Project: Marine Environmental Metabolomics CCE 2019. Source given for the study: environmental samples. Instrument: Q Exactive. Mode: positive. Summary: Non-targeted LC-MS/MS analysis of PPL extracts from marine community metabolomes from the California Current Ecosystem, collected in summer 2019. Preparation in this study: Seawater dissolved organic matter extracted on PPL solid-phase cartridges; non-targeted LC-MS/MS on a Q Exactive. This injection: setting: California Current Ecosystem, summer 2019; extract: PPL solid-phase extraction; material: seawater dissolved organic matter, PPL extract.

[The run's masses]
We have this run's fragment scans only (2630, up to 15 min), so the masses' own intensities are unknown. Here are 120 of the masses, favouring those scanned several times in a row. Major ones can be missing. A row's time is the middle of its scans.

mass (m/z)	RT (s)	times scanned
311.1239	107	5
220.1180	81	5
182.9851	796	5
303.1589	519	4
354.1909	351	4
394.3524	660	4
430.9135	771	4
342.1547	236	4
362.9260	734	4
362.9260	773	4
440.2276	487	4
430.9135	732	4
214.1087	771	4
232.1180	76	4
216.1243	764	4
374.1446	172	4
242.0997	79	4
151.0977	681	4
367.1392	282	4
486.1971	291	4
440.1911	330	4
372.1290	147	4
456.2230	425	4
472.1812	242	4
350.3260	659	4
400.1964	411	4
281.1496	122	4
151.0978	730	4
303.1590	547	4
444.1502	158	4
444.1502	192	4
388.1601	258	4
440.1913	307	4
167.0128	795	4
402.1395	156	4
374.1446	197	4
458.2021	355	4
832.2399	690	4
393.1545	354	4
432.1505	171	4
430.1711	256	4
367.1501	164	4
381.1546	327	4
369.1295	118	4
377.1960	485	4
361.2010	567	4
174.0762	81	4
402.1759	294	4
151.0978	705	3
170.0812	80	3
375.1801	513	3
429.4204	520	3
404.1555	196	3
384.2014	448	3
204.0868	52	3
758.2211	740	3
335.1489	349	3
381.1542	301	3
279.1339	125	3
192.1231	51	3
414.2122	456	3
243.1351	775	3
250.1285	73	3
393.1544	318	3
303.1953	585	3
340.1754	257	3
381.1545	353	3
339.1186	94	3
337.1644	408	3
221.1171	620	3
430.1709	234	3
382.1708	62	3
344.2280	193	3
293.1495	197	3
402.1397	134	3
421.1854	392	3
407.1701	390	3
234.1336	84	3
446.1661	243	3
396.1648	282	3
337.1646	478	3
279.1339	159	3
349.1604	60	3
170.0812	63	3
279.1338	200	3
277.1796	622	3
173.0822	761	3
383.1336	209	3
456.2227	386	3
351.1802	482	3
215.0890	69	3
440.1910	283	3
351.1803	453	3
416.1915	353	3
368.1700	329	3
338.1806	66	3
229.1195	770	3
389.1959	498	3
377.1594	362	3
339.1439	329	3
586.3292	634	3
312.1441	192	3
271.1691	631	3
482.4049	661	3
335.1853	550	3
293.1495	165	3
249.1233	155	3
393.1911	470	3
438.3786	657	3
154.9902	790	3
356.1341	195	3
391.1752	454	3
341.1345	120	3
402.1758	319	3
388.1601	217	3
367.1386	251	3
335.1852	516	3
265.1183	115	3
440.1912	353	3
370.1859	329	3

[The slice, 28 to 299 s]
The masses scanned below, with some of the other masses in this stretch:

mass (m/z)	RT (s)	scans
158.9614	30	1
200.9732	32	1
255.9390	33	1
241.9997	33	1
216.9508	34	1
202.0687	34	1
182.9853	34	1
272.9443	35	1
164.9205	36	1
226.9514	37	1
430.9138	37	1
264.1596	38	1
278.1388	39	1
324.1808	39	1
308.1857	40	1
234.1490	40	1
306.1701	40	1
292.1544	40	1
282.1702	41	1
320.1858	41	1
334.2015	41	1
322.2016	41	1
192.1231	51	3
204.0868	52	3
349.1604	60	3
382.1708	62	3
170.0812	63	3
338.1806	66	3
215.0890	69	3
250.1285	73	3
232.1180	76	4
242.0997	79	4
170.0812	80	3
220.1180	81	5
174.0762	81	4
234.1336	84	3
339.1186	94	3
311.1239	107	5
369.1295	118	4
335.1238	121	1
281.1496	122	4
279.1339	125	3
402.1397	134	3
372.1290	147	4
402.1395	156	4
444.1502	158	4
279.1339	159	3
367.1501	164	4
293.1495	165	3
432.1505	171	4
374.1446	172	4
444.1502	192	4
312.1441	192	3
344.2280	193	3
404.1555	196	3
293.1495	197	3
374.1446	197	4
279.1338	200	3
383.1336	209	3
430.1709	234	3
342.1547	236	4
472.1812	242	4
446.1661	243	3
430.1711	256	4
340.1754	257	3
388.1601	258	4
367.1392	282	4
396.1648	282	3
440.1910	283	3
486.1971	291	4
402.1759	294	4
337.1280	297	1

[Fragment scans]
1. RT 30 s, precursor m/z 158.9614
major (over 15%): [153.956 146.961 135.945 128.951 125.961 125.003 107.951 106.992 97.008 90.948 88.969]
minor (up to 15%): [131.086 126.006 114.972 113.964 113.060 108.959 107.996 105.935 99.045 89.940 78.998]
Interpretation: Likely salt cluster ion. (p = 0.97)

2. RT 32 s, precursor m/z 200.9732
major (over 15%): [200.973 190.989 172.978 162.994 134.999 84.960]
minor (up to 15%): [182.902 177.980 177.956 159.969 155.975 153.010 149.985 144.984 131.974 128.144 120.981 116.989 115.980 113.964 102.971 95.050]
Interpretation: Likely calcium adduct ion: CaC8H3NO3+. (p = 0.93)

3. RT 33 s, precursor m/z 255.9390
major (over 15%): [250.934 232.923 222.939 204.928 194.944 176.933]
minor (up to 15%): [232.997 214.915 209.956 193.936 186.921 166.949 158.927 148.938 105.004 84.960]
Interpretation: Likely inorganic or metal-containing ion. (p = 0.80)

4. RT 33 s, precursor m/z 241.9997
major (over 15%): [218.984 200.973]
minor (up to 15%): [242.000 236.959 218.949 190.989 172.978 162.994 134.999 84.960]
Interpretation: Likely inorganic or metal-containing ion. (p = 0.80)

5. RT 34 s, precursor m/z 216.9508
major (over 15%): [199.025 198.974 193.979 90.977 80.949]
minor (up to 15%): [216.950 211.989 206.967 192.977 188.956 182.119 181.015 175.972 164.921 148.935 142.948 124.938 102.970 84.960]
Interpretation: Likely inorganic or metal-containing ion. (p = 0.80)

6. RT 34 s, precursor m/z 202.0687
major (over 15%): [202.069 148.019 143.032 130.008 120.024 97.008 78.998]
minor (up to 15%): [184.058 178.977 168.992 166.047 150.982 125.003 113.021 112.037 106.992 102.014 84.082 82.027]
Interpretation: [M+Na]+ of C6H13NO5; best candidate, uncertain: Glucosamine, NC1C(O)OC(CO)C(O)C1O. Much of the strong signal is not assigned to this ion.

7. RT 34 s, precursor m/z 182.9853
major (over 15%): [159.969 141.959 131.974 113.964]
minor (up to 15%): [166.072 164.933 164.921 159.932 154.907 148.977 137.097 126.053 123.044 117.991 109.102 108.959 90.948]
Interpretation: Likely inorganic or metal-containing ion. (p = 0.80)

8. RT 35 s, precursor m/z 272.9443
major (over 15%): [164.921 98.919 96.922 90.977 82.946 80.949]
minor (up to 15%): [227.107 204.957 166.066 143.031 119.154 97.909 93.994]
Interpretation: Likely inorganic or metal-containing ion. (p = 0.80)

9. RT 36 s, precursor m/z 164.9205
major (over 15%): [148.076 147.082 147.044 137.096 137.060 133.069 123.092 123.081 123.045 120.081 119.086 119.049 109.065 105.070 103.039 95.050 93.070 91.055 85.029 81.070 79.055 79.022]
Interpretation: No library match. No confident formula.

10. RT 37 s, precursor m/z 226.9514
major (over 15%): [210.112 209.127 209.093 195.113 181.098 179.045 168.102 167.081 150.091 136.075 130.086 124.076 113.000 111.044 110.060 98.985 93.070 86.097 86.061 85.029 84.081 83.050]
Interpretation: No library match. No confident formula.

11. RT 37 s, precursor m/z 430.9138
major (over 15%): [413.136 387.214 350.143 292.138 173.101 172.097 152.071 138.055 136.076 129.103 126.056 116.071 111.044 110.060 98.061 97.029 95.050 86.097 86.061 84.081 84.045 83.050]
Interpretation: Likely salt cluster ion. This scan alone may not settle the call. (p = 0.78)

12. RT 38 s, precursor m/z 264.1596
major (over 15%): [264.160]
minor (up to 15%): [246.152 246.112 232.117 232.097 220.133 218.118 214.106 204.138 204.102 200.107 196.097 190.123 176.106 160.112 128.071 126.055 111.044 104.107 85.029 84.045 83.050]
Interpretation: Tentative composition C15H22NO3+. (p = 0.69).
Annotated peaks:
- m/z 264.160 precursor
- m/z 220.133 C13H18NO2+ (C2H4O lost)
- m/z 218.118 C13H16NO2+ (C2H6O lost)
- m/z 204.102 C12H14NO2+ (C3H8O lost)
- m/z 200.107 C13H14NO+
- m/z 196.097 C10H14NO3+ (C5H8 lost)
- m/z 190.123 C12H16NO+ (C3H6O2 lost)
- m/z 160.112 C11H14N+ (C4H8O3 lost)
- m/z 128.071 C6H10NO2+ (C9H12O lost)
- m/z 126.055 C6H8NO2+ (C9H14O lost)
- m/z 111.044 C6H7O2+ (C9H15NO lost)
- m/z 104.107 C5H14NO+ (C10H8O2 lost)
- m/z 85.029 C4H5O2+ (C11H17NO lost)
- m/z 84.045 C4H6NO+ (C11H16O2 lost)
- m/z 83.050 C5H7O+ (C10H15NO2 lost)

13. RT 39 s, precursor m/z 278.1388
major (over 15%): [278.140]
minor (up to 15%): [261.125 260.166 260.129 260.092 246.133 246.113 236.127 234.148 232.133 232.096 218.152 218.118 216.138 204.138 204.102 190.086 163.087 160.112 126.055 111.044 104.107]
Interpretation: Likely formula C15H19NO4 ([M+H]+, ion C15H20NO4+). (p = 0.84).
Annotated peaks:
- m/z 278.140 precursor
- m/z 260.129 C15H18NO3+ (H2O lost)
- m/z 246.113 C14H16NO3+ (CH4O lost)
- m/z 232.133 C14H18NO2+ (CH2O2 lost)
- m/z 218.118 C13H16NO2+ (C2H4O2 lost)
- m/z 204.138 C13H18NO+ (C2H2O3 lost)
- m/z 204.102 C12H14NO2+ (C3H6O2 lost)
- m/z 160.112 C11H14N+ (C4H6O4 lost)
- m/z 126.055 C6H8NO2+ (C9H12O2 lost)
- m/z 111.044 C6H7O2+ (C9H13NO2 lost)
- m/z 104.107 C5H14NO+ (C10H6O3 lost)

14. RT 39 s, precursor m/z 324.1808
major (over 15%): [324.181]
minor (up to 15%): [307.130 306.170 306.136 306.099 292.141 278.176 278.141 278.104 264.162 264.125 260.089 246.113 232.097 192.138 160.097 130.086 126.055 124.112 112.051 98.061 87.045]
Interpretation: Tentative composition C17H26NO5+. (p = 0.56).
Annotated peaks:
- m/z 324.181 precursor
- m/z 278.176 C16H24NO3+ (CH2O2 lost)
- m/z 264.125 C14H18NO4+ (C3H8O lost)
- m/z 246.113 C14H16NO3+
- m/z 192.138 C12H18NO+ (C5H8O4 lost)
- m/z 160.097 C7H14NO3+ (C10H12O2 lost)
- m/z 130.086 C6H12NO2+ (C11H14O3 lost)
- m/z 126.055 C6H8NO2+ (C11H18O3 lost)
- m/z 124.112 C8H14N+
- m/z 98.061 C5H8NO+
- m/z 87.045 C4H7O2+

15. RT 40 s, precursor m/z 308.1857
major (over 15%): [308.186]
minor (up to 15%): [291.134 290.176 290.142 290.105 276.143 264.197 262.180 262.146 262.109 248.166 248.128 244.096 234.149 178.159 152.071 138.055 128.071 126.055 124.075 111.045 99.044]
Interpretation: Tentative composition C17H26NO4+. This scan alone may not settle the call. (p = 0.81).
Annotated peaks:
- m/z 308.186 precursor
- m/z 290.176 C17H24NO3+ (H2O lost)
- m/z 264.197 C16H26NO2+ (CO2 lost)
- m/z 262.180 C16H24NO2+ (CH2O2 lost)
- m/z 262.146 C15H20NO3+ (C2H6O lost)
- m/z 248.166 C15H22NO2+ (C2H4O2 lost)
- m/z 248.128 C14H18NO3+ (C3H8O lost)
- m/z 234.149 C14H20NO2+ (C3H6O2 lost)
- m/z 178.159 C12H20N+ (C5H6O4 lost)
- m/z 152.071 C8H10NO2+ (C9H16O2 lost)
- m/z 138.055 C7H8NO2+ (C10H18O2 lost)
- m/z 128.071 C6H10NO2+ (C11H16O2 lost)
- m/z 126.055 C6H8NO2+ (C11H18O2 lost)
- m/z 124.075 C7H10NO+ (C10H16O3 lost)
- m/z 111.045 C6H7O2+ (C11H19NO2 lost)
- m/z 99.044 C5H7O2+

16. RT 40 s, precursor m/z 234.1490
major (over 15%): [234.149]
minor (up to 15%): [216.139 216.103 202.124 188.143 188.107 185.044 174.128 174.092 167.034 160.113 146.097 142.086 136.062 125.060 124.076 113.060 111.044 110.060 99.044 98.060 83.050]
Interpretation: Ion formula C14H20NO2+; adduct and structure open. This scan alone may not settle the call. (p = 0.97).
Annotated peaks:
- m/z 234.149 precursor
- m/z 216.139 C14H18NO+ (H2O lost)
- m/z 202.124 C13H16NO+ (CH4O lost)
- m/z 188.107 C12H14NO+ (C2H6O lost)
- m/z 174.128 C12H16N+ (C2H4O2 lost)
- m/z 174.092 C11H12NO+ (C3H8O lost)
- m/z 160.113 C11H14N+ (C3H6O2 lost)
- m/z 146.097 C10H12N+ (C4H8O2 lost)
- m/z 142.086 C7H12NO2+ (C7H8 lost)
- m/z 125.060 C7H9O2+ (C7H11N lost)
- m/z 124.076 C7H10NO+ (C7H10O lost)
- m/z 113.060 C6H9O2+ (C8H11N lost)
- m/z 111.044 C6H7O2+ (C8H13N lost)
- m/z 110.060 C6H8NO+ (C8H12O lost)
- m/z 99.044 C5H7O2+ (C9H13N lost)
- m/z 98.060 C5H8NO+ (C9H12O lost)
- m/z 83.050 C5H7O+ (C9H13NO lost)

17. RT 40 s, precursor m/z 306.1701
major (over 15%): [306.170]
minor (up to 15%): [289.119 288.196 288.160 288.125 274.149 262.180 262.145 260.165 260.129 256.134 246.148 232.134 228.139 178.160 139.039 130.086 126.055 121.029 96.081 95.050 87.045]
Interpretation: Tentative composition C17H24NO4+. (p = 0.88).
Chance of each structure for C17H23NO4 [M+H]+:
- 0.08 CC1=CC(C2CCC3C4C(CCCN23)OC(=O)C4C)OC1=O
- 0.05 COC1CC=C2CCN3CCCC4(O)COC(=O)C=C4C23C1
- 0.87 not listed
Annotated peaks:
- m/z 306.170 precursor
- m/z 288.160 C17H22NO3+ (H2O lost)
- m/z 262.180 C16H24NO2+ (CO2 lost)
- m/z 262.145 C15H20NO3+ (C2H4O lost)
- m/z 260.165 C16H22NO2+ (CH2O2 lost)
- m/z 260.129 C15H18NO3+ (C2H6O lost)
- m/z 256.134 C16H18NO2+
- m/z 232.134 C14H18NO2+ (C3H6O2 lost)
- m/z 228.139 C15H18NO+ (C2H6O3 lost)
- m/z 178.160 C12H20N+ (C5H4O4 lost)
- m/z 139.039 C7H7O3+ (C10H17NO lost)
- m/z 130.086 C6H12NO2+ (C11H12O2 lost)
- m/z 126.055 C6H8NO2+ (C11H16O2 lost)
- m/z 121.029 C7H5O2+ (C10H19NO2 lost)
- m/z 96.081 C6H10N+
- m/z 95.050 C6H7O+
- m/z 87.045 C4H7O2+

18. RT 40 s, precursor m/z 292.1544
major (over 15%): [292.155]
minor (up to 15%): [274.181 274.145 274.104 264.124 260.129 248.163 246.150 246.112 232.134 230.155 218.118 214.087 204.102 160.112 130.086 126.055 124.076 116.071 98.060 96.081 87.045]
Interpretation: Ion formula C16H22NO4+; adduct and structure open. This scan alone may not settle the call. (p = 0.95).
Annotated peaks:
- m/z 292.155 precursor
- m/z 274.145 C16H20NO3+ (H2O lost)
- m/z 264.124 C14H18NO4+ (C2H4 lost)
- m/z 260.129 C15H18NO3+ (CH4O lost)
- m/z 246.150 C15H20NO2+ (CH2O2 lost)
- m/z 232.134 C14H18NO2+ (C2H4O2 lost)
- m/z 230.155 C15H20NO+ (CH2O3 lost)
- m/z 218.118 C13H16NO2+ (C3H6O2 lost)
- m/z 214.087 C13H12NO2+
- m/z 204.102 C12H14NO2+ (C4H8O2 lost)
- m/z 160.112 C11H14N+ (C5H8O4 lost)
- m/z 130.086 C6H12NO2+ (C10H10O2 lost)
- m/z 126.055 C6H8NO2+ (C10H14O2 lost)
- m/z 124.076 C7H10NO+ (C9H12O3 lost)
- m/z 116.071 C5H10NO2+ (C11H12O2 lost)
- m/z 98.060 C5H8NO+ (C11H14O3 lost)
- m/z 96.081 C6H10N+ (C10H12O4 lost)
- m/z 87.045 C4H7O2+

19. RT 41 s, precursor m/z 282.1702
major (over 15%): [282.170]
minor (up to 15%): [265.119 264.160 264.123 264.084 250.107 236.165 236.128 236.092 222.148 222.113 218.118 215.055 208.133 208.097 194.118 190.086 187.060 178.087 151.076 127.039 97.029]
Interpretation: Ion formula C15H24NO4+; adduct and structure open. (p = 0.98).
Annotated peaks:
- m/z 282.170 precursor
- m/z 264.160 C15H22NO3+ (H2O lost)
- m/z 236.165 C14H22NO2+ (CH2O2 lost)
- m/z 236.128 C13H18NO3+ (C2H6O lost)
- m/z 222.113 C12H16NO3+ (C3H8O lost)
- m/z 218.118 C13H16NO2+
- m/z 208.133 C12H18NO2+ (C3H6O2 lost)
- m/z 208.097 C11H14NO3+ (C4H10O lost)
- m/z 194.118 C11H16NO2+ (C4H8O2 lost)
- m/z 178.087 C10H12NO2+ (C5H12O2 lost)
- m/z 151.076 C9H11O2+ (C6H13NO2 lost)
- m/z 127.039 C6H7O3+ (C9H17NO lost)
- m/z 97.029 C5H5O2+ (C10H19NO2 lost)

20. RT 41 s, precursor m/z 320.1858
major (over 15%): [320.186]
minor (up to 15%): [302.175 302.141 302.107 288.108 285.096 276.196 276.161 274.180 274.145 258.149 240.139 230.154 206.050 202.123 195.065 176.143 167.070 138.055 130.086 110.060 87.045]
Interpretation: Tentative composition C18H26NO4+. (p = 0.67).
Annotated peaks:
- m/z 320.186 precursor
- m/z 302.175 C18H24NO3+ (H2O lost)
- m/z 276.196 C17H26NO2+ (CO2 lost)
- m/z 276.161 C16H22NO3+ (C2H4O lost)
- m/z 274.145 C16H20NO3+ (C2H6O lost)
- m/z 258.149 C16H20NO2+ (C2H6O2 lost)
- m/z 240.139 C16H18NO+
- m/z 230.154 C15H20NO+ (C3H6O3 lost)
- m/z 202.123 C13H16NO+ (C5H10O3 lost)
- m/z 195.065 C10H11O4+ (C8H15N lost)
- m/z 176.143 C12H18N+ (C6H8O4 lost)
- m/z 167.070 C9H11O3+ (C9H15NO lost)
- m/z 138.055 C7H8NO2+ (C11H18O2 lost)
- m/z 130.086 C6H12NO2+ (C12H14O2 lost)
- m/z 110.060 C6H8NO+
- m/z 87.045 C4H7O2+

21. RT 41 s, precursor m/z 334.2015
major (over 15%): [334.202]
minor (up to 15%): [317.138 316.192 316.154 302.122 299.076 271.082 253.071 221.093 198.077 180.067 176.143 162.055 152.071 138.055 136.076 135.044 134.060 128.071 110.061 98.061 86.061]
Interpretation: Tentative composition C19H28NO4+. This scan alone may not settle the call. (p = 0.83).
Chance of each structure for C19H27NO4 [M+H]+:
- 0.22 Drotebanol, COc1ccc2c(c1OC)C13CCN(C)C(C2)C1(O)CCC(O)C3
- 0.78 not listed
Annotated peaks:
- m/z 334.202 precursor
- m/z 316.192 C19H26NO3+ (H2O lost)
- m/z 198.077 C9H12NO4+ (C10H16 lost)
- m/z 180.067 C9H10NO3+ (C10H18O lost)
- m/z 176.143 C12H18N+ (C7H10O4 lost)
- m/z 162.055 C9H8NO2+ (C10H20O2 lost)
- m/z 152.071 C8H10NO2+ (C11H18O2 lost)
- m/z 138.055 C7H8NO2+ (C12H20O2 lost)
- m/z 136.076 C8H10NO+ (C11H18O3 lost)
- m/z 135.044 C8H7O2+ (C11H21NO2 lost)
- m/z 134.060 C8H8NO+
- m/z 128.071 C6H10NO2+
- m/z 110.061 C6H8NO+
- m/z 98.061 C5H8NO+
- m/z 86.061 C4H8NO+

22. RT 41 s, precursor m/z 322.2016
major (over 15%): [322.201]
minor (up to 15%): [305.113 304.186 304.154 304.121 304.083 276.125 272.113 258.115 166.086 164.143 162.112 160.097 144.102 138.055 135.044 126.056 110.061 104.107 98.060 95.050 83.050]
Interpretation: Ion formula C18H28NO4+; adduct and structure open. This scan alone may not settle the call. (p = 0.96).
Annotated peaks:
- m/z 322.201 precursor
- m/z 166.086 C9H12NO2+ (C9H16O2 lost)
- m/z 164.143 C11H18N+ (C7H10O4 lost)
- m/z 162.112 C7H16NO3+ (C11H12O lost)
- m/z 160.097 C7H14NO3+ (C11H14O lost)
- m/z 144.102 C7H14NO2+ (C11H14O2 lost)
- m/z 138.055 C7H8NO2+ (C11H20O2 lost)
- m/z 135.044 C8H7O2+ (C10H21NO2 lost)
- m/z 126.056 C6H8NO2+ (C12H20O2 lost)
- m/z 110.061 C6H8NO+
- m/z 104.107 C5H14NO+
- m/z 98.060 C5H8NO+
- m/z 95.050 C6H7O+
- m/z 83.050 C5H7O+

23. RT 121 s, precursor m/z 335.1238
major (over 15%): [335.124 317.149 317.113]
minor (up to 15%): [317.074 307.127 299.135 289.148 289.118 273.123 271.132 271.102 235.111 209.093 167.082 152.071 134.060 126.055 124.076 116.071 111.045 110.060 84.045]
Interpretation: Tentative composition C16H19N2O6+.

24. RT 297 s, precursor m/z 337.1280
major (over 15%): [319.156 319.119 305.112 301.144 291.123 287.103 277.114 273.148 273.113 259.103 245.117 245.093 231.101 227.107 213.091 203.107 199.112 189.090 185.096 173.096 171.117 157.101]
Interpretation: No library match. No confident formula. Mass differences fit H2O to 319.119, CH2O2 to 291.123, CH2O2 + H2O to 273.113.

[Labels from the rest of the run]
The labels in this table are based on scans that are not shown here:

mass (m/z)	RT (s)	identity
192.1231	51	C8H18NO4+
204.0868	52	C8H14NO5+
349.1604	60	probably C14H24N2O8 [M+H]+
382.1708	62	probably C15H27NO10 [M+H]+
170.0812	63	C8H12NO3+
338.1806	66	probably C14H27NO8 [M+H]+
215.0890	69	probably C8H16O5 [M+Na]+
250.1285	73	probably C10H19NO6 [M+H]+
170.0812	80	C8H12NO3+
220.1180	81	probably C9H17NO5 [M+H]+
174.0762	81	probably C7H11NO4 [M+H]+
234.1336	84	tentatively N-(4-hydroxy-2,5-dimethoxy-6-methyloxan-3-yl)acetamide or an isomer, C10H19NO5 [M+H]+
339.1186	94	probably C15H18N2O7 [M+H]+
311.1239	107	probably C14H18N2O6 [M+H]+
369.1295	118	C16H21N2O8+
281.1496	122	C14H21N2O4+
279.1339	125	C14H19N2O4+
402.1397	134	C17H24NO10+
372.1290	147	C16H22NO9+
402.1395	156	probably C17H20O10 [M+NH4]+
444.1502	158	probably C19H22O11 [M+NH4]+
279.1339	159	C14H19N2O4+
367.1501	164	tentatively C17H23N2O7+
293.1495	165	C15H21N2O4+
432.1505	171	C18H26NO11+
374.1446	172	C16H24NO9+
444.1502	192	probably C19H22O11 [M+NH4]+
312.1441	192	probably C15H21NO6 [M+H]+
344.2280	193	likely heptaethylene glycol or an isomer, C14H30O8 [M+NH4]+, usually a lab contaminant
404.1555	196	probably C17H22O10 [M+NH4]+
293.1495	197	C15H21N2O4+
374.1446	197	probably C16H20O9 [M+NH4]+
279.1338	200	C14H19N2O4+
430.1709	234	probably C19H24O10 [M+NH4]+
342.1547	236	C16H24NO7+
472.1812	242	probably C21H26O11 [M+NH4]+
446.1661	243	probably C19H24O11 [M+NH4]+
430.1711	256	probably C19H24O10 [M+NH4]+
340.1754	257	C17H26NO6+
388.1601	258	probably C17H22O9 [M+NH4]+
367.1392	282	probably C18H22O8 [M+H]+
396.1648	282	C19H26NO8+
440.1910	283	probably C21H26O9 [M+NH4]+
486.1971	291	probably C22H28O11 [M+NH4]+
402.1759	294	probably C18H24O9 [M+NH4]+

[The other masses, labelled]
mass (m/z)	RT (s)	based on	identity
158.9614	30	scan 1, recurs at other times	probably a salt cluster ion (perhaps background, or a peak's tail)
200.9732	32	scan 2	probably a calcium adduct ion
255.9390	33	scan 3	probably an inorganic or metal-containing ion
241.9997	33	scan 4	probably an inorganic or metal-containing ion
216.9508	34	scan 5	probably an inorganic or metal-containing ion
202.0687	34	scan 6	tentatively Glucosamine, C6H13NO5 [M+Na]+ (the spectrum may be mixed)
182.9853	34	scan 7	probably an inorganic or metal-containing ion
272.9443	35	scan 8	probably an inorganic or metal-containing ion
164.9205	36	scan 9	unlabelled
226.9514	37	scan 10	unlabelled
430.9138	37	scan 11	probably a salt cluster ion
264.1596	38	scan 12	tentatively C15H22NO3+
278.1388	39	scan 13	probably C15H19NO4 [M+H]+
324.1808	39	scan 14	tentatively C17H26NO5+
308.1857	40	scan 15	tentatively C17H26NO4+
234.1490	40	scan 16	probably C14H20NO2+
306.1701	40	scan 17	tentatively C17H24NO4+
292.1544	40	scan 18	probably C16H22NO4+
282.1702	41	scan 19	C15H24NO4+
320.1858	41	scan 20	tentatively C18H26NO4+
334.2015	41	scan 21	tentatively C19H28NO4+
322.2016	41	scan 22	probably C18H28NO4+
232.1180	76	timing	probably [M+H-H2O]+ of the molecule that gives 250.1285 (C10H19NO6)
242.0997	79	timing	probably [M+Na]+ of the molecule that gives 220.1180 (C9H17NO5)
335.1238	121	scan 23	tentatively C16H19N2O6+
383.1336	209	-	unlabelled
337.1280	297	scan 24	unlabelled

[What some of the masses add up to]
- At 73 s, 2 masses probably come from one molecule, C10H19NO6: 250.1285 [M+H]+ and 232.1180 [M+H-H2O]+.
- At 81 s, 2 masses probably come from one molecule, C9H17NO5: 220.1180 [M+H]+ and 242.0997 [M+Na]+.